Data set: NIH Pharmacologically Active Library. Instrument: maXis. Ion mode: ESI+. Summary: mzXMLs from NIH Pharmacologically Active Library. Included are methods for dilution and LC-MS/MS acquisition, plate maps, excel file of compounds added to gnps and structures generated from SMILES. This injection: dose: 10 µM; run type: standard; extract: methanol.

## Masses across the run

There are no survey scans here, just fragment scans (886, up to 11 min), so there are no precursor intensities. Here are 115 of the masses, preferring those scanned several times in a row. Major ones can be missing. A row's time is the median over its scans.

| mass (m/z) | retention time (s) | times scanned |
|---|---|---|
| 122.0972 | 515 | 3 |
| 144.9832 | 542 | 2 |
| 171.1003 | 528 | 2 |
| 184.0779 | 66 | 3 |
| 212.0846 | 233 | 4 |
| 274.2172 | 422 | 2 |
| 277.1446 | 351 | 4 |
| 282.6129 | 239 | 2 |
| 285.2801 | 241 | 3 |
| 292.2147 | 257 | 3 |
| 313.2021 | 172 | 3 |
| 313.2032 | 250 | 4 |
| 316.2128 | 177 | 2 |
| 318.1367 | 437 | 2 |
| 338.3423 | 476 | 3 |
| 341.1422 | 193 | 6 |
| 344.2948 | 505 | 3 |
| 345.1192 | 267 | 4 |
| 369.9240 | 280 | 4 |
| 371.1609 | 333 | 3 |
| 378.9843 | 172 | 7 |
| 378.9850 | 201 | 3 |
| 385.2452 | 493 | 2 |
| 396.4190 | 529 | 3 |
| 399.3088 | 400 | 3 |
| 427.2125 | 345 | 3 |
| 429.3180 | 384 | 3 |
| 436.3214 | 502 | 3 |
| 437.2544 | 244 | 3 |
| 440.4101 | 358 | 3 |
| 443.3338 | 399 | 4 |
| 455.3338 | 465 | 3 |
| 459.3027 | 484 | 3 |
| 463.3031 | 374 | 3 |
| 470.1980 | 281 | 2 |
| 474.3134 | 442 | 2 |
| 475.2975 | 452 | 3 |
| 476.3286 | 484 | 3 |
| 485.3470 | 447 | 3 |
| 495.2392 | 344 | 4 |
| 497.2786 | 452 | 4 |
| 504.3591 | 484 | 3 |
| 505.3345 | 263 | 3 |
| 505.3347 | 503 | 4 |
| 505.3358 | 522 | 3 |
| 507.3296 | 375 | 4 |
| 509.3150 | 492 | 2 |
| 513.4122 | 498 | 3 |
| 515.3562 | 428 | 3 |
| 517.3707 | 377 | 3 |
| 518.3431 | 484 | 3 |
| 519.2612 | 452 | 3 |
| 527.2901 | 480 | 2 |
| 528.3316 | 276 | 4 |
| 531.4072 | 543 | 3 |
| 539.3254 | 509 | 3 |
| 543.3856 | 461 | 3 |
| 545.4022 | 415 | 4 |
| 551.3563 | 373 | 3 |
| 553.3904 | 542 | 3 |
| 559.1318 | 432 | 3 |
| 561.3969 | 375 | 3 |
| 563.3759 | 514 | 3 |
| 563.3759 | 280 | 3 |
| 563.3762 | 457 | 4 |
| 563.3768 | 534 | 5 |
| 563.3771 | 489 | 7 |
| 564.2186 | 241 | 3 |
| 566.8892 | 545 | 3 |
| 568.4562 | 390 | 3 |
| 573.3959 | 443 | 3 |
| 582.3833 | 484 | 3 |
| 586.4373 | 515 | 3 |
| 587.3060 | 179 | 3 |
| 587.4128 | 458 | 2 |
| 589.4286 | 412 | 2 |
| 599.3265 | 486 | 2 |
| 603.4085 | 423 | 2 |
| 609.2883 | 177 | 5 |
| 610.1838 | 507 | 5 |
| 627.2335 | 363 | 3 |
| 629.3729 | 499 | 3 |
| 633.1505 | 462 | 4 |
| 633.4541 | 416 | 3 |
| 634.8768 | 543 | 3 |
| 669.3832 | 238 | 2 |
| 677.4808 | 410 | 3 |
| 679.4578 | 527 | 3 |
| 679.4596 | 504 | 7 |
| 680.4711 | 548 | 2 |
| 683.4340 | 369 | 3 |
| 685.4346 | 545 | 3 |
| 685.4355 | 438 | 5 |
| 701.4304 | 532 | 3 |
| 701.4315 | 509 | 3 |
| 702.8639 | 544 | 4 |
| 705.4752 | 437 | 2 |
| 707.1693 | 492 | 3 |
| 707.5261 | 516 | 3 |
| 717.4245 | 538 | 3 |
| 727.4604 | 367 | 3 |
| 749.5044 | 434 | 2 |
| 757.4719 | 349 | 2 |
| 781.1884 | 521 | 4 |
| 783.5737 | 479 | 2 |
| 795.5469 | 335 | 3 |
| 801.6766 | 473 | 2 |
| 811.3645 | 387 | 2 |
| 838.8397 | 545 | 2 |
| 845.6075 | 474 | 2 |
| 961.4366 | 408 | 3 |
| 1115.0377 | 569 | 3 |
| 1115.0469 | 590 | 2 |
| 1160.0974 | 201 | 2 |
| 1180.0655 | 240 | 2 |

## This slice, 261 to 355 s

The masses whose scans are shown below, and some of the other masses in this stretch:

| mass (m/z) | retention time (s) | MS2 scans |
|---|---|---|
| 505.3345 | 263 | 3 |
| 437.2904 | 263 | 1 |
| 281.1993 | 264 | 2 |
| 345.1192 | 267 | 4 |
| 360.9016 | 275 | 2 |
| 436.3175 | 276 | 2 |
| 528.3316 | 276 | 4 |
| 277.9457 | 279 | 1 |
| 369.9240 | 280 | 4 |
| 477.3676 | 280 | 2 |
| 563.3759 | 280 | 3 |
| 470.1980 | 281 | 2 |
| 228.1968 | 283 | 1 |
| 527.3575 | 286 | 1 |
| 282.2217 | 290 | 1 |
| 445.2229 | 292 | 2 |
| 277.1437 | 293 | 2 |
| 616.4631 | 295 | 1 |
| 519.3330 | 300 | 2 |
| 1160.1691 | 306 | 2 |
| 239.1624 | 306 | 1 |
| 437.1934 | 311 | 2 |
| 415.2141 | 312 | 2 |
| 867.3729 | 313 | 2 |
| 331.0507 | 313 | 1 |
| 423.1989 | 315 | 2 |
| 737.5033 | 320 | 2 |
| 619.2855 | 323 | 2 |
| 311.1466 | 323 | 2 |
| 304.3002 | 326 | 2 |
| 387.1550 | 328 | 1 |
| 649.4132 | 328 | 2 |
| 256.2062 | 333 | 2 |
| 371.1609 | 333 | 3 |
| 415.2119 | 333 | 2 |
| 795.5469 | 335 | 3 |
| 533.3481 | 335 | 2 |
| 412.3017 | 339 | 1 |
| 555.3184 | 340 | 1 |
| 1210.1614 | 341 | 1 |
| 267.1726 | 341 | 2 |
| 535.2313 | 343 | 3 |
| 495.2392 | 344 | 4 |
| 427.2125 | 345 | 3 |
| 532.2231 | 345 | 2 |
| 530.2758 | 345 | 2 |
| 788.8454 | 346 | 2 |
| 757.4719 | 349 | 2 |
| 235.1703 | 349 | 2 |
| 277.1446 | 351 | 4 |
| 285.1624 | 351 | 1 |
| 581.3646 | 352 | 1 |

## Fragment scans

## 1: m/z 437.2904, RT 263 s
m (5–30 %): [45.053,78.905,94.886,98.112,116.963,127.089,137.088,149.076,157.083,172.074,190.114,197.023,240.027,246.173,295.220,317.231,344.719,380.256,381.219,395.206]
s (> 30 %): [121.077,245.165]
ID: Best ion formula, uncertain: C26H37N4O2+.
Peak assignments:
- m/z 121.077 C7H9N2+
- m/z 245.165 C15H21N2O+
- m/z 317.231 C18H29N4O+
- m/z 380.256 C25H34NO2+ (CH3N3 lost)
Chance of each structure for C26H36N4O2 [M+H]+:
- COc1ccccc1N1CCN(CC(C)N(C(=O)C2CCCCC2)c2ccccn2)CC1, p=14%
- COc1ccccc1N1CCN(CCN(C(=O)C2CCC(C)CC2)c2ccccn2)CC1, p=4%
- COc1ccccc1N1CCN(CCN(C(=O)CC2CCCCC2)c2ccccn2)CC1, p=3%
- none of these, p=79%

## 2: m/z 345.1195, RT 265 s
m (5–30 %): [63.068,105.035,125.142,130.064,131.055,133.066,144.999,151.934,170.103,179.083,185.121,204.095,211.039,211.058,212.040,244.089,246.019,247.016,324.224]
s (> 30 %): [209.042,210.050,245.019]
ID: Tentatively Clorotepine, CN1CCN(C2Cc3ccccc3Sc3ccc(Cl)cc32)CC1 (C19H21ClN2S, [M+H]+). Likely class: Benzothiazepines.
Peak assignments:
- m/z 130.064 C9H8N+
- m/z 179.083 C14H11+
- m/z 209.042 C14H9S+
- m/z 211.058 C14H11S+
- m/z 245.019 C14H10ClS+
Chance of each structure for C19H21ClN2S [M+H]+:
- Clorotepine, CN1CCN(C2Cc3ccccc3Sc3ccc(Cl)cc32)CC1, p=61%
- CN1CCN(C2Cc3ccccc3Sc3cc(Cl)ccc32)CC1, p=8%
- CN1CCN(C2Cc3cc(Cl)ccc3Sc3ccccc32)CC1, p=3%
- none of these, p=28%

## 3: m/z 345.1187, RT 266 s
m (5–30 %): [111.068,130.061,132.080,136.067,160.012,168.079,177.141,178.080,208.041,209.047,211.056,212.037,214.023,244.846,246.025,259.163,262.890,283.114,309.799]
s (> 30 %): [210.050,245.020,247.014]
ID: Tentatively Clorotepine, CN1CCN(C2Cc3ccccc3Sc3ccc(Cl)cc32)CC1 (C19H21ClN2S, [M+H]+). Likely class: Benzothiazepines.
Peak assignments:
- m/z 132.080 C9H10N+
- m/z 168.079 C12H10N+
- m/z 211.056 C14H11S+
- m/z 245.020 C14H10ClS+
Chance of each structure for C19H21ClN2S [M+H]+:
- Clorotepine, CN1CCN(C2Cc3ccccc3Sc3ccc(Cl)cc32)CC1, p=61%
- CN1CCN(C2Cc3ccccc3Sc3cc(Cl)ccc32)CC1, p=10%
- CN1CCN(C2Cc3ccc(Cl)cc3Sc3ccccc32)CC1, p=6%
- CN1CCN(C2Cc3cc(Cl)ccc3Sc3ccccc32)CC1, p=4%
- none of these, p=19%

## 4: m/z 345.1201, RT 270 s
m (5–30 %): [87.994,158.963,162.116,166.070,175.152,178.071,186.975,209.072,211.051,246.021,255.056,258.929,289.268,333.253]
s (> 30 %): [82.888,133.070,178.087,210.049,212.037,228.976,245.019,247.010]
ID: Tentatively Clorotepine, CN1CCN(C2Cc3ccccc3Sc3ccc(Cl)cc32)CC1 (C19H21ClN2S, [M+H]+). Much of the strong signal is not assigned to this ion.

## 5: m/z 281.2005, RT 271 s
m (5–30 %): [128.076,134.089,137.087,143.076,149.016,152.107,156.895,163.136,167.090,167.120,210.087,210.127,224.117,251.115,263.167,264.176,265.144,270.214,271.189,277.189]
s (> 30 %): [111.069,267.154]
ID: Best ion formula, uncertain: C19H25N2+. This scan alone may not settle the call. Much of the strong signal is not assigned to this ion.

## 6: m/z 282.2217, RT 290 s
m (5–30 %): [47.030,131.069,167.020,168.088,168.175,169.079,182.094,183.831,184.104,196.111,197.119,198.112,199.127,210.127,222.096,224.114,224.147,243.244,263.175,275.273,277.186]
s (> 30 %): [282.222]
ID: Best ion formula, uncertain: C20H28N+. Much of the strong signal is not assigned to this ion.

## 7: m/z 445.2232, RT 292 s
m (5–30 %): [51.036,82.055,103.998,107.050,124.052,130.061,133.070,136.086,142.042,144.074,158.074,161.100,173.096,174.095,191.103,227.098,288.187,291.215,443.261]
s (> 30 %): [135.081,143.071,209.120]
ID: Likely formula C25H32O7 ([M+H]+, ion C25H33O7+). Likely class: Benzene and substituted derivatives.
Peak assignments:
- m/z 107.050 C7H7O+
- m/z 135.081 C9H11O+
- m/z 143.071 C7H11O3+
- m/z 173.096 C12H13O+
Chance of each structure for C25H32O7 [M+H]+:
- C=C(C)C(=O)OCC(O)COc1ccc(C(C)(C)c2ccc(OCC(O)CO)cc2)cc1 (in silico), p=11%
- C=CC(=O)OCC(O)COc1ccc(C(C)(C)c2ccc(OCC(O)COC)cc2)cc1, p=3%
- none of these, p=86%

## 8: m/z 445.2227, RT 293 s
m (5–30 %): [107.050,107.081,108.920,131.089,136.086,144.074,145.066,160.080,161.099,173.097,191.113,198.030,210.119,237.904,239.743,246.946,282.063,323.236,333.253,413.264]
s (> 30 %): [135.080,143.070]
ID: Likely formula C25H32O7 ([M+H]+, ion C25H33O7+).
Peak assignments:
- m/z 107.050 C7H7O+
- m/z 135.080 C9H11O+
- m/z 143.070 C7H11O3+
- m/z 145.066 C10H9O+
- m/z 173.097 C12H13O+
- m/z 323.236 C23H31O+
Chance of each structure for C25H32O7 [M+H]+:
- C=C(C)C(=O)OCC(O)COc1ccc(C(C)(C)c2ccc(OCC(O)CO)cc2)cc1 (in silico), p=13%
- none of these, p=87%

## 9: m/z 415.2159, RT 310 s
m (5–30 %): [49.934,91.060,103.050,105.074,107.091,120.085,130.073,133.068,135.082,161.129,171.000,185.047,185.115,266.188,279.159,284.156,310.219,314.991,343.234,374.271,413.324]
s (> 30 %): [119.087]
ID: Best ion formula, uncertain: C24H31O6+. This scan alone may not settle the call. Much of the strong signal is not assigned to this ion.

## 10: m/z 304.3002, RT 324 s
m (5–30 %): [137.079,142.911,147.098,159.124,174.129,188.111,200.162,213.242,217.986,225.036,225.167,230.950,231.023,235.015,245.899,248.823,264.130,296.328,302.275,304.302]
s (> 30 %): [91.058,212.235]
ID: Best ion formula, uncertain: C21H38N+. Much of the strong signal is not assigned to this ion.

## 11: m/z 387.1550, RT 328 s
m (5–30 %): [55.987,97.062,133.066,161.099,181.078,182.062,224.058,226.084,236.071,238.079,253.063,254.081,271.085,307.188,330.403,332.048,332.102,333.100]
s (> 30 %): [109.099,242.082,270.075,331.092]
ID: Tentatively COC(=O)c1c(C)nc(C)c(C(=O)OCC(C)C)c1-c1ccccc1[N+](=O)[O-] (C20H22N2O6, [M+H]+). This scan alone may not settle the call.
Peak assignments:
- m/z 133.066 C9H9O+
- m/z 226.084 C14H12NO2+
- m/z 236.071 C15H10NO2+
- m/z 242.082 C14H12NO3+
- m/z 254.081 C15H12NO3+
- m/z 270.075 C15H12NO4+
- m/z 271.085 C18H11N2O+
- m/z 331.092 C16H15N2O6+ (C4H8 lost)
Chance of each structure for C20H22N2O6 [M+H]+:
- COC(=O)c1c(C)nc(C)c(C(=O)OCC(C)C)c1-c1ccccc1[N+](=O)[O-], p=56%
- none of these, p=44%

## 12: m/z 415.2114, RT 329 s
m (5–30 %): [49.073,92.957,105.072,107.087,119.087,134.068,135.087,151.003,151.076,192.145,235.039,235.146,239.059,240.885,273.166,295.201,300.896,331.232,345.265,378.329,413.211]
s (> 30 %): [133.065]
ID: Best ion formula, uncertain: C24H31O6+.
Peak assignments:
- m/z 119.087 C9H11+
- m/z 133.065 C9H9O+
- m/z 151.076 C9H11O2+
- m/z 235.146 C18H19+
Chance of each structure for C24H30O6 [M+H]+:
- CCc1ccc(C2OC3COC(c4ccc(CC)cc4)OC3C(C(O)CO)O2)cc1, p=20%
- none of these, p=80%

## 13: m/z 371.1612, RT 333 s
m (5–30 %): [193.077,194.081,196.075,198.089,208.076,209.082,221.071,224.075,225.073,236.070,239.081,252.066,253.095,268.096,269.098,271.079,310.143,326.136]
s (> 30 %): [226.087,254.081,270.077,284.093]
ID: Best ion formula, uncertain: C20H23N2O5+. This scan alone may not settle the call.
Peak assignments:
- m/z 193.077 C13H9N2+
- m/z 194.081 C10H12NO3+
- m/z 196.075 C13H10NO+
- m/z 198.089 C13H12NO+
- m/z 208.076 C14H10NO+
- m/z 221.071 C14H9N2O+
- m/z 225.073 C11H13O5+
- m/z 226.087 C14H12NO2+
- m/z 236.070 C15H10NO2+
- m/z 239.081 C14H11N2O2+
- m/z 252.066 C15H10NO3+
- m/z 253.095 C15H13N2O2+
- m/z 254.081 C15H12NO3+
- m/z 268.096 C16H14NO3+
- m/z 270.077 C15H12NO4+
- m/z 284.093 C16H14NO4+ (C4H9NO lost)
- m/z 310.143 C19H20NO3+ (CH3NO2 lost)
- m/z 326.136 C19H20NO4+ (CH3NO lost)

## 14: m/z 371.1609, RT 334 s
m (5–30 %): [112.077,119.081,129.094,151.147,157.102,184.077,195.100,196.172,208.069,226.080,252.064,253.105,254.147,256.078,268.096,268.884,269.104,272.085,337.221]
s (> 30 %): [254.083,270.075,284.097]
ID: Best ion formula, uncertain: C20H23N2O5+. This scan alone may not settle the call.
Peak assignments:
- m/z 112.077 C6H10NO+
- m/z 119.081 C4H11N2O2+
- m/z 157.102 C12H13+
- m/z 184.077 C12H10NO+
- m/z 195.100 C11H15O3+
- m/z 252.064 C15H10NO3+
- m/z 253.105 C13H17O5+
- m/z 268.096 C16H14NO3+
- m/z 269.104 C19H13N2+
- m/z 270.075 C15H12NO4+

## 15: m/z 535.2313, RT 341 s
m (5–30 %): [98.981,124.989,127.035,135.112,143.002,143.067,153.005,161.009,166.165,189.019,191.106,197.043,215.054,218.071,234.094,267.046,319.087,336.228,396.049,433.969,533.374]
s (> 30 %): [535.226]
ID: Best ion formula, uncertain: C29H36NaO8+. Another ion of the same compound would help confirm this.

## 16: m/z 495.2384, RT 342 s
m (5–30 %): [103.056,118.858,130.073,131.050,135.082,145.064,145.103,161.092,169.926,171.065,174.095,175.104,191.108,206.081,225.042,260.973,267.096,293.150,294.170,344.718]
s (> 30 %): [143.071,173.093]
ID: Likely C=C(C)C(=O)OCC(O)COc1ccc(C(C)(C)c2ccc(OCC(O)COC(=O)C(=C)C)cc2)cc1 or a close isomer (C29H36O8, [M+H-H2O]+).
Peak assignments:
- m/z 131.050 C9H7O+
- m/z 135.082 C9H11O+
- m/z 143.071 C7H11O3+
- m/z 145.064 C10H9O+
- m/z 171.065 C8H11O4+
- m/z 191.108 C12H15O2+
- m/z 293.150 C20H21O2+
Chance of each structure for C29H36O8 [M+H-H2O]+:
- C=C(C)C(=O)OCC(O)COc1ccc(C(C)(C)c2ccc(OCC(O)COC(=O)C(=C)C)cc2)cc1, p=34%
- none of these, p=66%

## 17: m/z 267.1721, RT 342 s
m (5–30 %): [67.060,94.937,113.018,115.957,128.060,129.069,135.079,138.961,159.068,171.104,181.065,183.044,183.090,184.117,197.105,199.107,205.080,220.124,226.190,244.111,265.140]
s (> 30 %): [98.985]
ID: Ion formula C12H28O4P+; adduct and structure open. This scan alone may not settle the call. Much of the strong signal is not assigned to this ion.

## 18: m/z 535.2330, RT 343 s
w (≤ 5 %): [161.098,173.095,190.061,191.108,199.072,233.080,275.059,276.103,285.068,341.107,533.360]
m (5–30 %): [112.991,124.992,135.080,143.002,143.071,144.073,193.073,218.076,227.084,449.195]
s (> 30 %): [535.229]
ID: Best ion formula, uncertain: C29H36NaO8+. Another ion of the same compound would help confirm this.
Peak assignments:
- m/z 135.080 C9H11O+
- m/z 143.071 C7H11O3+
- m/z 191.108 C12H15O2+
- m/z 199.072 C11H12NaO2+
- m/z 535.229 C29H36NaO8+ precursor

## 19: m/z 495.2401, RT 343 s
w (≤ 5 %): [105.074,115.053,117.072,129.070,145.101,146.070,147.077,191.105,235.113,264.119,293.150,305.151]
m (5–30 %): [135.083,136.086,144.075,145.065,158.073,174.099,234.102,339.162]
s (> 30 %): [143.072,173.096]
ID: Tentatively C=C(C)C(=O)OCC(O)COc1ccc(C(C)(C)c2ccc(OCC(O)COC(=O)C(=C)C)cc2)cc1 (C29H36O8, [M+H-H2O]+). Likely class: Benzene and substituted derivatives.
Peak assignments:
- m/z 129.070 C10H9+
- m/z 143.072 C7H11O3+
- m/z 145.065 C10H9O+
- m/z 173.096 C12H13O+
- m/z 191.105 C12H15O2+
- m/z 305.151 C21H21O2+
Chance of each structure:
- C=C(C)C(=O)OCC(O)COc1ccc(C(C)(C)c2ccc(OCC(O)COC(=O)C(=C)C)cc2)cc1 as [M+H-H2O]+, p=60%
- C=C(C)C(=O)OCC(O)COc1ccccc1C(CC)c1ccccc1OCC(O)COC(=O)C(=C)C as [M+H-H2O]+, p=5%
- C=C(C)C(=O)OCC(O)COc1ccc(C(C)(C)c2ccccc2OCC(O)COC(=O)C(=C)C)cc1 as [M+H-H2O]+, p=4%
- C=C(C)C(=O)OCC=COc1ccc(C(C)(C)c2ccc(OCC(O)COC(=O)C(=C)C)cc2)cc1 as [M+H]+ (in silico), p=3%
- C=C(C)C(=O)OCC(O)COc1ccc(C(CC)c2ccc(OCC(O)COC(=O)C(=C)C)cc2)cc1 as [M+H-H2O]+, p=3%
- none of these, p=25%

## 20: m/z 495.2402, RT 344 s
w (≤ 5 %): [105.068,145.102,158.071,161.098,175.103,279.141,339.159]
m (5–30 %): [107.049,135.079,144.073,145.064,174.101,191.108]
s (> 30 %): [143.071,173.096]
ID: Tentatively C=C(C)C(=O)OCC(O)COc1ccc(C(C)(C)c2ccc(OCC(O)COC(=O)C(=C)C)cc2)cc1 (C29H36O8, [M+H-H2O]+). Likely class: Benzene and substituted derivatives.
Peak assignments:
- m/z 105.068 C8H9+
- m/z 107.049 C7H7O+
- m/z 135.079 C9H11O+
- m/z 143.071 C7H11O3+
- m/z 145.064 C10H9O+
- m/z 173.096 C12H13O+
- m/z 191.108 C12H15O2+
Chance of each structure:
- C=C(C)C(=O)OCC(O)COc1ccc(C(C)(C)c2ccc(OCC(O)COC(=O)C(=C)C)cc2)cc1 as [M+H-H2O]+, p=61%
- C=C(C)C(=O)OCC(O)COc1ccccc1C(CC)c1ccccc1OCC(O)COC(=O)C(=C)C as [M+H-H2O]+, p=5%
- C=C(C)C(=O)OCC(O)COc1ccc(C(C)(C)c2ccccc2OCC(O)COC(=O)C(=C)C)cc1 as [M+H-H2O]+, p=4%
- C=C(C)C(=O)OCC=COc1ccc(C(C)(C)c2ccc(OCC(O)COC(=O)C(=C)C)cc2)cc1 as [M+H]+ (in silico), p=3%
- C=C(C)C(=O)OCC(O)COc1ccc(C(CC)c2ccc(OCC(O)COC(=O)C(=C)C)cc2)cc1 as [M+H-H2O]+, p=3%
- none of these, p=24%

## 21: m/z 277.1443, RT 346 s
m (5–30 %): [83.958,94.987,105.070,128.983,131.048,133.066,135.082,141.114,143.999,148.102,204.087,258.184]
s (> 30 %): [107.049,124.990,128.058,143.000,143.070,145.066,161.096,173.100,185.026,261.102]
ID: Best ion formula, uncertain: C16H21O4+. Much of the strong signal is not assigned to this ion.

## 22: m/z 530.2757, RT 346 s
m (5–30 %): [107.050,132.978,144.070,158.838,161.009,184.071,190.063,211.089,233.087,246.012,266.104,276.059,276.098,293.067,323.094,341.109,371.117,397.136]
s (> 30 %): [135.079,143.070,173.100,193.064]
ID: Best ion formula, uncertain: C29H40NO8+. Likely class: Benzene and substituted derivatives.
Peak assignments:
- m/z 107.050 C7H7O+
- m/z 135.079 C9H11O+
- m/z 143.070 C7H11O3+
- m/z 190.063 C14H8N+
- m/z 193.064 C14H9O+
- m/z 266.104 C13H16NO5+
- m/z 293.067 C14H13O7+

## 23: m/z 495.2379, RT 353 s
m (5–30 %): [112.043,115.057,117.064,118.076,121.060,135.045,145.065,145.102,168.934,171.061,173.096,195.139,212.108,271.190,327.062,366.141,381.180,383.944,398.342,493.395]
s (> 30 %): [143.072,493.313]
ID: Ion formula C29H35O7+; adduct and structure open. This scan alone may not settle the call. Much of the strong signal is not assigned to this ion.

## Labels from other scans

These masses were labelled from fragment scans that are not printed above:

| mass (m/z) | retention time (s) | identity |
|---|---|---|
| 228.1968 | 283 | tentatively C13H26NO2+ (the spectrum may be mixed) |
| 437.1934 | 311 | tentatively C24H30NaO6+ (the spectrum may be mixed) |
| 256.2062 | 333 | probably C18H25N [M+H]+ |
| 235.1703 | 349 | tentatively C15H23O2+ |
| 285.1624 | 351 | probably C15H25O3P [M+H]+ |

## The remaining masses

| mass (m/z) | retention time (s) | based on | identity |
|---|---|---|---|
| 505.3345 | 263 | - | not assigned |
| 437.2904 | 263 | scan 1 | tentatively C26H37N4O2+ |
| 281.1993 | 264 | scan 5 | tentatively C19H25N2+ (the spectrum may be mixed) |
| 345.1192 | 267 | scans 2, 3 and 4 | tentatively Clorotepine, C19H21ClN2S [M+H]+ |
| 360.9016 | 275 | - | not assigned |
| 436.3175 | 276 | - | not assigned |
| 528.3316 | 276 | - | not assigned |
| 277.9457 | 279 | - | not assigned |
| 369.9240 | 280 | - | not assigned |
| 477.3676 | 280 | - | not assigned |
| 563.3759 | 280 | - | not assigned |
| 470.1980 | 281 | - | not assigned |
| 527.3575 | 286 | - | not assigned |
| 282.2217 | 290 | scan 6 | tentatively C20H28N+ (the spectrum may be mixed) |
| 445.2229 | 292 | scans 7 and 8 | probably C25H32O7 [M+H]+ |
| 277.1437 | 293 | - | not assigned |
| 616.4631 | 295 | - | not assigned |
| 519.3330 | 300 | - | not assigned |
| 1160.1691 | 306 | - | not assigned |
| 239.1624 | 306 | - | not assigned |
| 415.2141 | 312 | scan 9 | tentatively C24H31O6+ (the spectrum may be mixed) |
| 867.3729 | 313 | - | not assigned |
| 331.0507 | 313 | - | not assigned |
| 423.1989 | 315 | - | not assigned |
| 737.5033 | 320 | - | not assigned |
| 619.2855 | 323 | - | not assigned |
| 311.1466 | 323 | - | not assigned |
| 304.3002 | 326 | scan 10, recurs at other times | tentatively C21H38N+ (the spectrum may be mixed) (perhaps background, or a peak's tail) |
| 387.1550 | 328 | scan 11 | tentatively COC(=O)c1c(C)nc(C)c(C(=O)OCC(C)C)c1-c1ccccc1[N+](=O)[O-], C20H22N2O6 [M+H]+ |
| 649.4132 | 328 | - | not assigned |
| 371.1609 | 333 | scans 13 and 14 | tentatively C20H23N2O5+ |
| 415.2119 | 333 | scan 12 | tentatively C24H31O6+ |
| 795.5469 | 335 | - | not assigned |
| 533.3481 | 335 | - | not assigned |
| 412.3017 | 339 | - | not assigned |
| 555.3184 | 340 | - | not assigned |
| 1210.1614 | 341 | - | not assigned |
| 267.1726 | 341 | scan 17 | probably C12H28O4P+ (the spectrum may be mixed) |
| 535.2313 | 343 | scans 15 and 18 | tentatively C29H36NaO8+ |
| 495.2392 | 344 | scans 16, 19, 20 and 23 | likely C=C(C)C(=O)OCC(O)COc1ccc(C(C)(C)c2ccc(OCC(O)COC(=O)C(=C)C)cc2)cc1 or an isomer, C29H36O8 [M+H-H2O]+, usually a lab contaminant |
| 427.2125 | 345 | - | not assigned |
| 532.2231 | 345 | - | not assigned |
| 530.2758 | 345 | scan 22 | tentatively C29H40NO8+ |
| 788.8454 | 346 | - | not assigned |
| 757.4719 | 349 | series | likely a PEG-type polymer or detergent, in a series with steps of C2H4O |
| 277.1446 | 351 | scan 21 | tentatively C16H21O4+ (the spectrum may be mixed) |
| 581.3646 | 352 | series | likely a PEG-type polymer or detergent, in a series with steps of C2H4O |